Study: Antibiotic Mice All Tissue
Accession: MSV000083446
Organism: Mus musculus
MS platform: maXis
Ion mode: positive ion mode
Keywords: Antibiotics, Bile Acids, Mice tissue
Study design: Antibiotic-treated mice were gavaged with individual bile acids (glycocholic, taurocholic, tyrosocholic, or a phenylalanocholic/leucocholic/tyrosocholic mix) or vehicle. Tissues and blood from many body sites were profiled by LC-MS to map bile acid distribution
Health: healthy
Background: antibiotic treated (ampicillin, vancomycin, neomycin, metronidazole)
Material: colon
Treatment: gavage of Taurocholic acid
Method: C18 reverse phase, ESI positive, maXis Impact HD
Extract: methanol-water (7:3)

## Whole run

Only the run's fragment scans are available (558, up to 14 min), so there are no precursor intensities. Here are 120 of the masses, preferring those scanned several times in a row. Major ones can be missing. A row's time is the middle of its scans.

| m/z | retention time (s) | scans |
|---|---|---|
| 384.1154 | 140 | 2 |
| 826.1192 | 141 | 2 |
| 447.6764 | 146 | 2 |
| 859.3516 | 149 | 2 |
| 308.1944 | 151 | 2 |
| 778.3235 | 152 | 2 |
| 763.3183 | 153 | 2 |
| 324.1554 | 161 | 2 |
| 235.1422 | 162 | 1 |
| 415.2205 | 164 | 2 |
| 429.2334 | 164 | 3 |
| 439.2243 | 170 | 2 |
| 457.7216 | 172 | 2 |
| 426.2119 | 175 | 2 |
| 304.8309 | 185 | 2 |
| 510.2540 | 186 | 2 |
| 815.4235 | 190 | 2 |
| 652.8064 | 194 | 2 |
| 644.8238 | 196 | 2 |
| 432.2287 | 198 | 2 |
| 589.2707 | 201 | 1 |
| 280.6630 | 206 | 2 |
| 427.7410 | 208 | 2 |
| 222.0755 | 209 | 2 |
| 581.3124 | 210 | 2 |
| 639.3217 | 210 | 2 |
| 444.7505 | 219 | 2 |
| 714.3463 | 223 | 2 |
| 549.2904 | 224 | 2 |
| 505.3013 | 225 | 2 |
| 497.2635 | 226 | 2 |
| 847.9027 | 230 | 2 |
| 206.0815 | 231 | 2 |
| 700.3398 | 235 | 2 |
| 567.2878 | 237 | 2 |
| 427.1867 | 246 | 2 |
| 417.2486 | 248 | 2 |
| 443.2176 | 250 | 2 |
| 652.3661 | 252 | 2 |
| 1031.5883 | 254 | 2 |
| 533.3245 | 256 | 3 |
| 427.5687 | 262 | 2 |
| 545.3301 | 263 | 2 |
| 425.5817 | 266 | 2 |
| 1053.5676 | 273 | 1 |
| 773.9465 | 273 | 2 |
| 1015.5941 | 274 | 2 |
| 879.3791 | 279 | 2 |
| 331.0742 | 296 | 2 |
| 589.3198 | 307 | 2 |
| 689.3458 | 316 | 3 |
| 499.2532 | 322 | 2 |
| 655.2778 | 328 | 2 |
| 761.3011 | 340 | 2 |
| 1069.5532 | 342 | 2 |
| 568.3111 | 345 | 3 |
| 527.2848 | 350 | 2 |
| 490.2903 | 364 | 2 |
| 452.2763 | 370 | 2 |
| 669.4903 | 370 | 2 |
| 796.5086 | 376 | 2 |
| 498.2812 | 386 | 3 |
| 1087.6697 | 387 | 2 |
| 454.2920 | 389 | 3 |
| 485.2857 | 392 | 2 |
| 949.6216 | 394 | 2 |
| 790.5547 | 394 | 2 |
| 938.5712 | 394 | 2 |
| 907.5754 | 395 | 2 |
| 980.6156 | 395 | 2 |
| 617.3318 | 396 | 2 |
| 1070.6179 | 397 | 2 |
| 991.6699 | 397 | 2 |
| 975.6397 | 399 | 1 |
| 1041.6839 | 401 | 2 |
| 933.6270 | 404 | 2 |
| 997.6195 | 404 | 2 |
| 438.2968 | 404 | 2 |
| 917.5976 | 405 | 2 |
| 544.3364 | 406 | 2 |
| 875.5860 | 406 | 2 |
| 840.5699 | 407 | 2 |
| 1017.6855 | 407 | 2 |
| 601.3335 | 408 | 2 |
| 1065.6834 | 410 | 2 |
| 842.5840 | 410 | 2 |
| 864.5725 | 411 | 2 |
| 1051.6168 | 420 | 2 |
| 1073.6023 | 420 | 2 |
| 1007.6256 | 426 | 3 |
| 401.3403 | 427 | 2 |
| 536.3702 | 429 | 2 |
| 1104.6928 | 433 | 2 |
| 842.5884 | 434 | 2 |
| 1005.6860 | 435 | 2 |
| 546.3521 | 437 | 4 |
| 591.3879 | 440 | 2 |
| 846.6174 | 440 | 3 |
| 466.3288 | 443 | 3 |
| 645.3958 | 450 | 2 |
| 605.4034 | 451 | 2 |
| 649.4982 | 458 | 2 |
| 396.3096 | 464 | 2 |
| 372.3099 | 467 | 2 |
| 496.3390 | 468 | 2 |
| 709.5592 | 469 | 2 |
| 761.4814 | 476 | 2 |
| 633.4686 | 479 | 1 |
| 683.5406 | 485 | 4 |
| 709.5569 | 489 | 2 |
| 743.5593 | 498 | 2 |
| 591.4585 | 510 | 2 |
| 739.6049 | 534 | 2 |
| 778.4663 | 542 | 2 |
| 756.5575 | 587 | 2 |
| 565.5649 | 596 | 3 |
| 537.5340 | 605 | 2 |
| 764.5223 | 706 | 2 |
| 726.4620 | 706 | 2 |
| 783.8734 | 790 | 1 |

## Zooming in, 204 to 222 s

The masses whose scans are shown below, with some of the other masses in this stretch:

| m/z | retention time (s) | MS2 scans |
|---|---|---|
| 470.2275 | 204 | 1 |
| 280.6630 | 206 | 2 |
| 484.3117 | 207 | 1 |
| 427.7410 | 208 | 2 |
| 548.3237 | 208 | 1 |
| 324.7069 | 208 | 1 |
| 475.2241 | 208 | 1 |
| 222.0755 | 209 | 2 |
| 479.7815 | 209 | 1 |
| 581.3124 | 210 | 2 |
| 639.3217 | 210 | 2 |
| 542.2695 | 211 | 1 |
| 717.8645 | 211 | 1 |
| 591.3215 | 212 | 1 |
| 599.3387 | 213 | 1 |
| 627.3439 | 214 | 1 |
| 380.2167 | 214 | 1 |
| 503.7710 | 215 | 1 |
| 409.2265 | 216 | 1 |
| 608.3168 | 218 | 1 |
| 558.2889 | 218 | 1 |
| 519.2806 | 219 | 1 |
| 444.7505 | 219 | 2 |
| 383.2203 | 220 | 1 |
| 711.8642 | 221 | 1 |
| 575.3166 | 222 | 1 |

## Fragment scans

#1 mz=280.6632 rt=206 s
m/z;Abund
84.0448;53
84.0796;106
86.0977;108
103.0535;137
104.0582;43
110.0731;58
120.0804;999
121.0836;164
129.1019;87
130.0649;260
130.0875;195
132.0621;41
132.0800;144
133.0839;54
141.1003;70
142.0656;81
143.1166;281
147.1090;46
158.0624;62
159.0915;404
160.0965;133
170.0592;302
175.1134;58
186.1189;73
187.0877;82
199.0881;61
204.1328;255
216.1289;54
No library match. No confident formula.

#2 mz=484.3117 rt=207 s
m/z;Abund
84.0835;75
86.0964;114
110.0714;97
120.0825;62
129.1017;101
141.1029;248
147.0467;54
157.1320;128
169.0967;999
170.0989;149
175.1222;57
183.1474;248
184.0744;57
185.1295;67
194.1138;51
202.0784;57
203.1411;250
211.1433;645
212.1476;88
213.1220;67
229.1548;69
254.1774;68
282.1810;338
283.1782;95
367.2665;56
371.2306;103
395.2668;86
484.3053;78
Ion C23H42N5O6+, likely [M+H]+ of C23H41N5O6; structure open. This scan alone may not settle the call. Confidence 0.89.
Fragment ions: 86.0964 C5H12N+; 110.0714 C5H8N3+; 129.1017 C6H13N2O+; 169.0967 C8H13N2O2+; 175.1222 C11H15N2+; 194.1138 C6H16N3O4+; 203.1411 C12H17N3+•; 211.1433 C11H19N2O2+; 213.1220 C10H17N2O3+; 229.1548 C11H21N2O3+; 282.1810 C14H24N3O3+

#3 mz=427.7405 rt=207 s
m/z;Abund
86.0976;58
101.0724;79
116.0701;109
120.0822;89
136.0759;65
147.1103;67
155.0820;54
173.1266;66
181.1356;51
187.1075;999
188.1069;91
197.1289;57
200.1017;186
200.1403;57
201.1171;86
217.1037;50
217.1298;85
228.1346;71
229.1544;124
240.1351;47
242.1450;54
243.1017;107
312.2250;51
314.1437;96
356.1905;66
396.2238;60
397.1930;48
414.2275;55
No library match. No confident formula. Low-mass fragments fit 136.0759 C8H10NO+, 116.0701 C5H10NO2+.

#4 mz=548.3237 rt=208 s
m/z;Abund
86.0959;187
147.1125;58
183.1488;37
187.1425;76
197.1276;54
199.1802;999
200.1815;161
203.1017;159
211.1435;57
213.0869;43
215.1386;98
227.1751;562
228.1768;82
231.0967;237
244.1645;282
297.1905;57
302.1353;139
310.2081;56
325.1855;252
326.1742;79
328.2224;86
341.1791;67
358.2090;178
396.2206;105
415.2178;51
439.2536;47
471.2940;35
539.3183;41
Tentative composition C27H50NO8S+. The call may need more than this one scan. Much of the strong signal is not assigned to this ion.

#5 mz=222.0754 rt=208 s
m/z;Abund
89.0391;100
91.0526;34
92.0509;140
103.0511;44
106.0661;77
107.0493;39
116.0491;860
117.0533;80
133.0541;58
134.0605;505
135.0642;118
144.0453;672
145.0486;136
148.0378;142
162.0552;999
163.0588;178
Tentative composition C11H12NO4+. The call may need more than this one scan. Confidence 0.66.
Chance of each structure for C11H11NO4 [M+H]+: 3,5-dihydroxy-3-(2-oxopropyl)-1H-indol-2-one, CC(=O)CC1(O)C(=O)Nc2ccc(O)cc21, p=0.14; Methyl 5-hydroxyoxindole-3-acetate, COC(=O)CC1C(=O)Nc2ccc(O)cc21, p=0.10; not listed, p=0.76
Fragment ions: 89.0391 C7H5+ (C4H7NO4 lost); 116.0491 C8H6N+ (C3H6O4 lost); 134.0605 C8H8NO+ (C3H4O3 lost); 162.0552 C9H8NO2+ (C2H4O2 lost)

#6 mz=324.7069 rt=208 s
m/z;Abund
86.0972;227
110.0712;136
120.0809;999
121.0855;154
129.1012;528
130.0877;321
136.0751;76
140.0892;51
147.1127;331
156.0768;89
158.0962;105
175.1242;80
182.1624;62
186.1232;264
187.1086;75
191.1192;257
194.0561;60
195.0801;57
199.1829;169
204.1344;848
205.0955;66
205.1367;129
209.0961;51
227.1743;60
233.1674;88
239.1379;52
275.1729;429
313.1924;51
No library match. No confident formula. Low-mass fragments fit 120.0809 C8H10N+.

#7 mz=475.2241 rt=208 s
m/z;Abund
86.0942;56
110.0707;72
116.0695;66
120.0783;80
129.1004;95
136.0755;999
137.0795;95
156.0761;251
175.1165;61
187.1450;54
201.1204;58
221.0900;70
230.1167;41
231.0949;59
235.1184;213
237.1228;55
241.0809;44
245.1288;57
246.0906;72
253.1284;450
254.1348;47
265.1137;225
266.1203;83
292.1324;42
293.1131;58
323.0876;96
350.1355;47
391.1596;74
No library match. No confident formula. Low-mass fragments fit 156.0761 C6H10N3O2+, 136.0755 C8H10NO+, 110.0707 C5H8N3+.

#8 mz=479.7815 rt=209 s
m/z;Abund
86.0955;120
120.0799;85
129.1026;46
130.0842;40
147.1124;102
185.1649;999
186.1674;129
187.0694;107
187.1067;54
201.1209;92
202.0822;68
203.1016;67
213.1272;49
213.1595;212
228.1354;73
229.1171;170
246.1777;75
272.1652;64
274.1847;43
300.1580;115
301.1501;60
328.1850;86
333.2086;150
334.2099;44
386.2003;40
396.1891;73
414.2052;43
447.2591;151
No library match. No confident formula. Low-mass fragments fit 147.1124 C6H15N2O2+, 120.0799 C8H10N+, 86.0955 C5H12N+.

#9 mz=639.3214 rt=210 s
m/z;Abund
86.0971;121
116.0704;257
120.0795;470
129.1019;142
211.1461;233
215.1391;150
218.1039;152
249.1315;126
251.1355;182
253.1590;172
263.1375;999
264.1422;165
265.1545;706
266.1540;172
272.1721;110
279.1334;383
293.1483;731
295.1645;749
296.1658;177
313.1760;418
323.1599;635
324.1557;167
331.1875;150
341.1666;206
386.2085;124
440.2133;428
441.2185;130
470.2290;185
Tentative composition C30H47N4O11+. Confidence 0.71.
Chance of each structure for C30H46N4O11 [M+H]+: CC(C)CC(NC(=O)C(NCC(=O)C(O)C(O)C(O)CO)C(C)O)C(=O)NC(Cc1ccccc1)C(=O)N1CCCC1C(=O)O (in silico), p=0.11; CCC(C)C(NC(=O)C(NCC(=O)C(O)C(O)C(O)CO)C(C)O)C(=O)NC(Cc1ccccc1)C(=O)N1CCCC1C(=O)O (in silico), p=0.06; not listed, p=0.83
Fragment ions: 86.0971 C5H12N+; 116.0704 C5H10NO2+; 120.0795 C8H10N+; 129.1019 C6H13N2O+; 215.1391 C10H19N2O3+; 218.1039 C12H14N2O2+•; 253.1590 C18H21O+; 263.1375 C14H19N2O3+; 265.1545 C14H21N2O3+; 266.1540 C18H20NO+; 279.1334 C14H19N2O4+; 293.1483 C15H21N2O4+; 295.1645 C15H23N2O4+; 313.1760 C15H25N2O5+; 323.1599 C16H23N2O5+; 331.1875 C18H25N3O3+•; 341.1666 C11H25N4O8+; 386.2085 C23H30O5+•; 470.2290 C27H34O7+•

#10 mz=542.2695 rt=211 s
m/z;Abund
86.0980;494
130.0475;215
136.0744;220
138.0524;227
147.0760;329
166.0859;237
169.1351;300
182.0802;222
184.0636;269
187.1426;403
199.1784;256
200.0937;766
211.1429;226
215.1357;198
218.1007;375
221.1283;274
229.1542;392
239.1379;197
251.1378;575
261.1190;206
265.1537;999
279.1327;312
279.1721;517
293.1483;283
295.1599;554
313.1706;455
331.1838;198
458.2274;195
Ion C25H40N3O10+, likely [M+H]+ of C25H39N3O10; structure open. This scan alone may not settle the call. Confidence 0.79.
Chance of each structure for C25H39N3O10 [M+H]+: CC(C)CC(NC(=O)C(NCC(=O)C(O)C(O)C(O)CO)C(C)O)C(=O)NC(Cc1ccccc1)C(=O)O (in silico), p=0.13; not listed, p=0.87
Fragment ions: 136.0744 C8H10NO+; 147.0760 C5H11N2O3+; 166.0859 C9H12NO2+; 182.0802 C9H12NO3+; 187.1426 C9H19N2O2+; 200.0937 C12H12N2O+•; 211.1429 C11H19N2O2+; 218.1007 C9H16NO5+; 221.1283 C12H17N2O2+; 229.1542 C11H21N2O3+; 239.1379 C12H19N2O3+; 251.1378 C13H19N2O3+; 265.1537 C14H21N2O3+; 279.1327 C14H19N2O4+; 279.1721 C18H21N3+•; 293.1483 C15H21N2O4+; 331.1838 C15H27N2O6+; 458.2274 C24H32N3O6+

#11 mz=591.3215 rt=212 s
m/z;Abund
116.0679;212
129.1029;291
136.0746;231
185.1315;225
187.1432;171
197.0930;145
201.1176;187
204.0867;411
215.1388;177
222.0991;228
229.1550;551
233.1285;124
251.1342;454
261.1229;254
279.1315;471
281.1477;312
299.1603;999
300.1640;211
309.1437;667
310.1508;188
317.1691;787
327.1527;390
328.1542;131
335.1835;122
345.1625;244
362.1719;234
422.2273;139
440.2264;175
Ion C26H47N4O11+, likely [M+H]+ of C26H46N4O11; structure open. Confidence 0.71.
Fragment ions: 136.0746 C8H10NO+; 185.1315 C14H17+; 187.1432 C9H19N2O2+; 204.0867 C8H14NO5+; 215.1388 C10H19N2O3+; 222.0991 C11H14N2O3+•; 229.1550 C11H21N2O3+; 233.1285 C13H17N2O2+; 251.1342 C8H19N4O5+; 261.1229 C14H17N2O3+; 281.1477 C14H21N2O4+; 299.1603 C14H23N2O5+; 309.1437 C15H21N2O5+; 310.1508 C15H22N2O5+•; 317.1691 C14H25N2O6+; 327.1527 C15H23N2O6+; 335.1835 C19H27O5+; 422.2273 C23H34O7+•; 440.2264 C22H34NO8+ (C4H13N3O3 lost)

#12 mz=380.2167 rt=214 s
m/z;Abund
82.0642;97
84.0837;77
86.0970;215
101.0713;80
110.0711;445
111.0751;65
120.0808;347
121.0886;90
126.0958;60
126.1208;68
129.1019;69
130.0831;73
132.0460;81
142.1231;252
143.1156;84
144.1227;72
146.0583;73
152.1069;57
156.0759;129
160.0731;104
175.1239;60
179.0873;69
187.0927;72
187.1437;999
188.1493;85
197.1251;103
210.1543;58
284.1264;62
Tentative composition C19H30N3O5+. Confidence 0.59.
Chance of each structure for C19H29N3O5 [M+H]+: Leu-Thr-Phe, CC(C)CC(N)C(=O)NC(C(=O)NC(Cc1ccccc1)C(=O)O)C(C)O, p=0.15; Thr-Ile-Phe, CCC(C)C(NC(=O)C(N)C(C)O)C(=O)NC(Cc1ccccc1)C(=O)O, p=0.09; Thr-Leu-Phe, CC(C)CC(NC(=O)C(N)C(C)O)C(=O)NC(Cc1ccccc1)C(=O)O, p=0.05; not listed, p=0.71
Fragment ions: 82.0642 C5H8N+; 86.0970 C5H12N+; 101.0713 C4H9N2O+; 110.0711 C5H8N3+; 120.0808 C8H10N+; 129.1019 C6H13N2O+; 142.1231 C8H16NO+; 152.1069 C9H14NO+; 156.0759 C6H10N3O2+; 187.1437 C9H19N2O2+ (C10H11NO3 lost); 284.1264 C17H18NO3+

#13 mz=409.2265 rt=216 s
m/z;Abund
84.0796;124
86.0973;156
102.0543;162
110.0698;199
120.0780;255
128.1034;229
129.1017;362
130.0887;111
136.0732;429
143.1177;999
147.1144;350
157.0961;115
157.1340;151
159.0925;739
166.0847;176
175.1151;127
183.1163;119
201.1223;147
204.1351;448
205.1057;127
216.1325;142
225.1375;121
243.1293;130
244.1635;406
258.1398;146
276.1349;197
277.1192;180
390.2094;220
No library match. No confident formula. Low-mass fragments fit 143.1177 C7H15N2O+, 129.1017 C6H13N2O+, 102.0543 C4H8NO2+.

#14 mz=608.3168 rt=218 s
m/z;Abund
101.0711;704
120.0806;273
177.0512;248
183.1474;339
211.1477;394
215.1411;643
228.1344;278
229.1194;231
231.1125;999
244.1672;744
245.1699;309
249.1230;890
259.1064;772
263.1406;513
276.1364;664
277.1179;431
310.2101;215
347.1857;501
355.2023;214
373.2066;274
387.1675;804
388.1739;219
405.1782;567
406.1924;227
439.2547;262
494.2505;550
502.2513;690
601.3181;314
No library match. Tentative formulas, best first: C30H46N3O10+ 0.13. Low-mass fragments fit 120.0806 C8H10N+, 101.0711 C4H9N2O+.

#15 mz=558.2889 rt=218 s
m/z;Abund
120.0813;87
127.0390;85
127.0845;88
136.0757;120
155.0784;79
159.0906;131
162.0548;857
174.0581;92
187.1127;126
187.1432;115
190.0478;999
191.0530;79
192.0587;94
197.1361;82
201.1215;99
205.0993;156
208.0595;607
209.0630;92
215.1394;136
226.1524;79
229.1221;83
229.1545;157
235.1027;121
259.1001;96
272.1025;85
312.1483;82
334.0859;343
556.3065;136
Tentative composition C26H41N5NaO7+. The call may need more than this one scan. Confidence 0.53.
Fragment ions: 120.0813 C8H10N+; 127.0390 C6H7O3+; 127.0845 C4H12N2NaO+; 136.0757 C8H10NO+; 155.0784 C5H12N2NaO2+; 159.0906 C10H11N2+; 162.0548 C9H8NO2+; 187.1432 C9H19N2O2+; 192.0587 C3H11N3NaO5+; 197.1361 C7H18N4NaO+; 215.1394 C13H20NaO+; 226.1524 C9H21N3NaO2+; 229.1221 C15H17O2+; 235.1027 C7H15N4O5+; 259.1001 C7H16N4NaO5+; 334.0859 C12H15N4NaO6+•

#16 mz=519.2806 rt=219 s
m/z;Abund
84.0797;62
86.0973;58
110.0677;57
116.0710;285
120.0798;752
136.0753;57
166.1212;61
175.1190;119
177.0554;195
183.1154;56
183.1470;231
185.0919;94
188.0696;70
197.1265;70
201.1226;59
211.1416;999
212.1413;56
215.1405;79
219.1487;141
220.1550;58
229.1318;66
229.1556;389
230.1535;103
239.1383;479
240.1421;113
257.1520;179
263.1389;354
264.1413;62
Ion C26H39N4O7+, likely [M+H]+ of C26H38N4O7; structure open. Confidence 0.84.
Fragment ions: 84.0797 C5H10N+; 116.0710 C5H10NO2+; 120.0798 C8H10N+; 136.0753 C8H10NO+; 175.1190 C6H15N4O2+; 183.1154 C14H15+; 185.0919 C8H13N2O3+; 188.0696 C11H10NO2+; 201.1226 C9H17N2O3+; 219.1487 C13H19N2O+; 229.1318 C14H17N2O+; 229.1556 C14H19N3+•; 230.1535 C15H20NO+; 239.1383 C12H19N2O3+; 257.1520 C17H21O2+; 263.1389 C14H19N2O3+

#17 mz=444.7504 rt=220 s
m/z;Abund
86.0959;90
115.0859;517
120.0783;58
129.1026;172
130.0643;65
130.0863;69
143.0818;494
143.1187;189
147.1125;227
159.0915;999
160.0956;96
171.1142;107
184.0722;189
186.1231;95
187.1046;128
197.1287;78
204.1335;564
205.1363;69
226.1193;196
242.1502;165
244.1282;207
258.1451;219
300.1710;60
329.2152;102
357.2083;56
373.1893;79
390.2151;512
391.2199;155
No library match. No confident formula. Low-mass fragments fit 159.0915 C10H11N2+, 147.1125 C6H15N2O2+, 130.0863 C6H12NO2+, 130.0643 C9H8N+, 129.1026 C6H13N2O+, 115.0859 C5H11N2O+, 86.0959 C5H12N+.

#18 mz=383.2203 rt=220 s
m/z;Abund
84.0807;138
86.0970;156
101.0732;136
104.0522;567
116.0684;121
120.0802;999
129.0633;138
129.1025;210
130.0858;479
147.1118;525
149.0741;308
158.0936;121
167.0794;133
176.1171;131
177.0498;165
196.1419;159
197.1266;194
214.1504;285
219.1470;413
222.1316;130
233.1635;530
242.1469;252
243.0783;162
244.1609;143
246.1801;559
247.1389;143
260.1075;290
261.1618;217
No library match. No confident formula. Low-mass fragments fit 147.1118 C6H15N2O2+, 130.0858 C6H12NO2+, 129.1025 C6H13N2O+, 120.0802 C8H10N+, 84.0807 C5H10N+.

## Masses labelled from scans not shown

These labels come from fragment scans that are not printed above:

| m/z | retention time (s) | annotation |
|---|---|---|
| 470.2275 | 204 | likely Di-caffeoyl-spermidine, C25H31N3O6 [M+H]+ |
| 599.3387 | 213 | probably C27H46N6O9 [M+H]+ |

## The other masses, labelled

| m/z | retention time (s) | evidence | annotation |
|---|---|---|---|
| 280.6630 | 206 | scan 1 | not assigned |
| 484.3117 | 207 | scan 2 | probably C23H41N5O6 [M+H]+ |
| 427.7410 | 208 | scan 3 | not assigned |
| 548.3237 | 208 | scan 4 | tentatively C27H50NO8S+ (the spectrum may be mixed) |
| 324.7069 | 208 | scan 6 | not assigned |
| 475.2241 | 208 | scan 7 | not assigned |
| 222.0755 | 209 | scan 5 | tentatively C11H12NO4+ |
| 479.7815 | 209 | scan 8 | not assigned |
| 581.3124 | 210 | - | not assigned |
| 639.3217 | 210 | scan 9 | tentatively C30H47N4O11+ |
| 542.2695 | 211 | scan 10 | probably C25H39N3O10 [M+H]+ |
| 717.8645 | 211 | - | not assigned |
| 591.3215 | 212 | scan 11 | probably C26H46N4O11 [M+H]+ |
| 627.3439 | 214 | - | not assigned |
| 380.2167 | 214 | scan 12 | tentatively C19H30N3O5+ |
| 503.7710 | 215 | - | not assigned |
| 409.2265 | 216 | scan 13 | not assigned |
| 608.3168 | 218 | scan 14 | not assigned |
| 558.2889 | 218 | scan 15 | tentatively C26H41N5NaO7+ |
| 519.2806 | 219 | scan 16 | probably C26H38N4O7 [M+H]+ |
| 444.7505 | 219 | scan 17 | not assigned |
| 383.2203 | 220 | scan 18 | not assigned |
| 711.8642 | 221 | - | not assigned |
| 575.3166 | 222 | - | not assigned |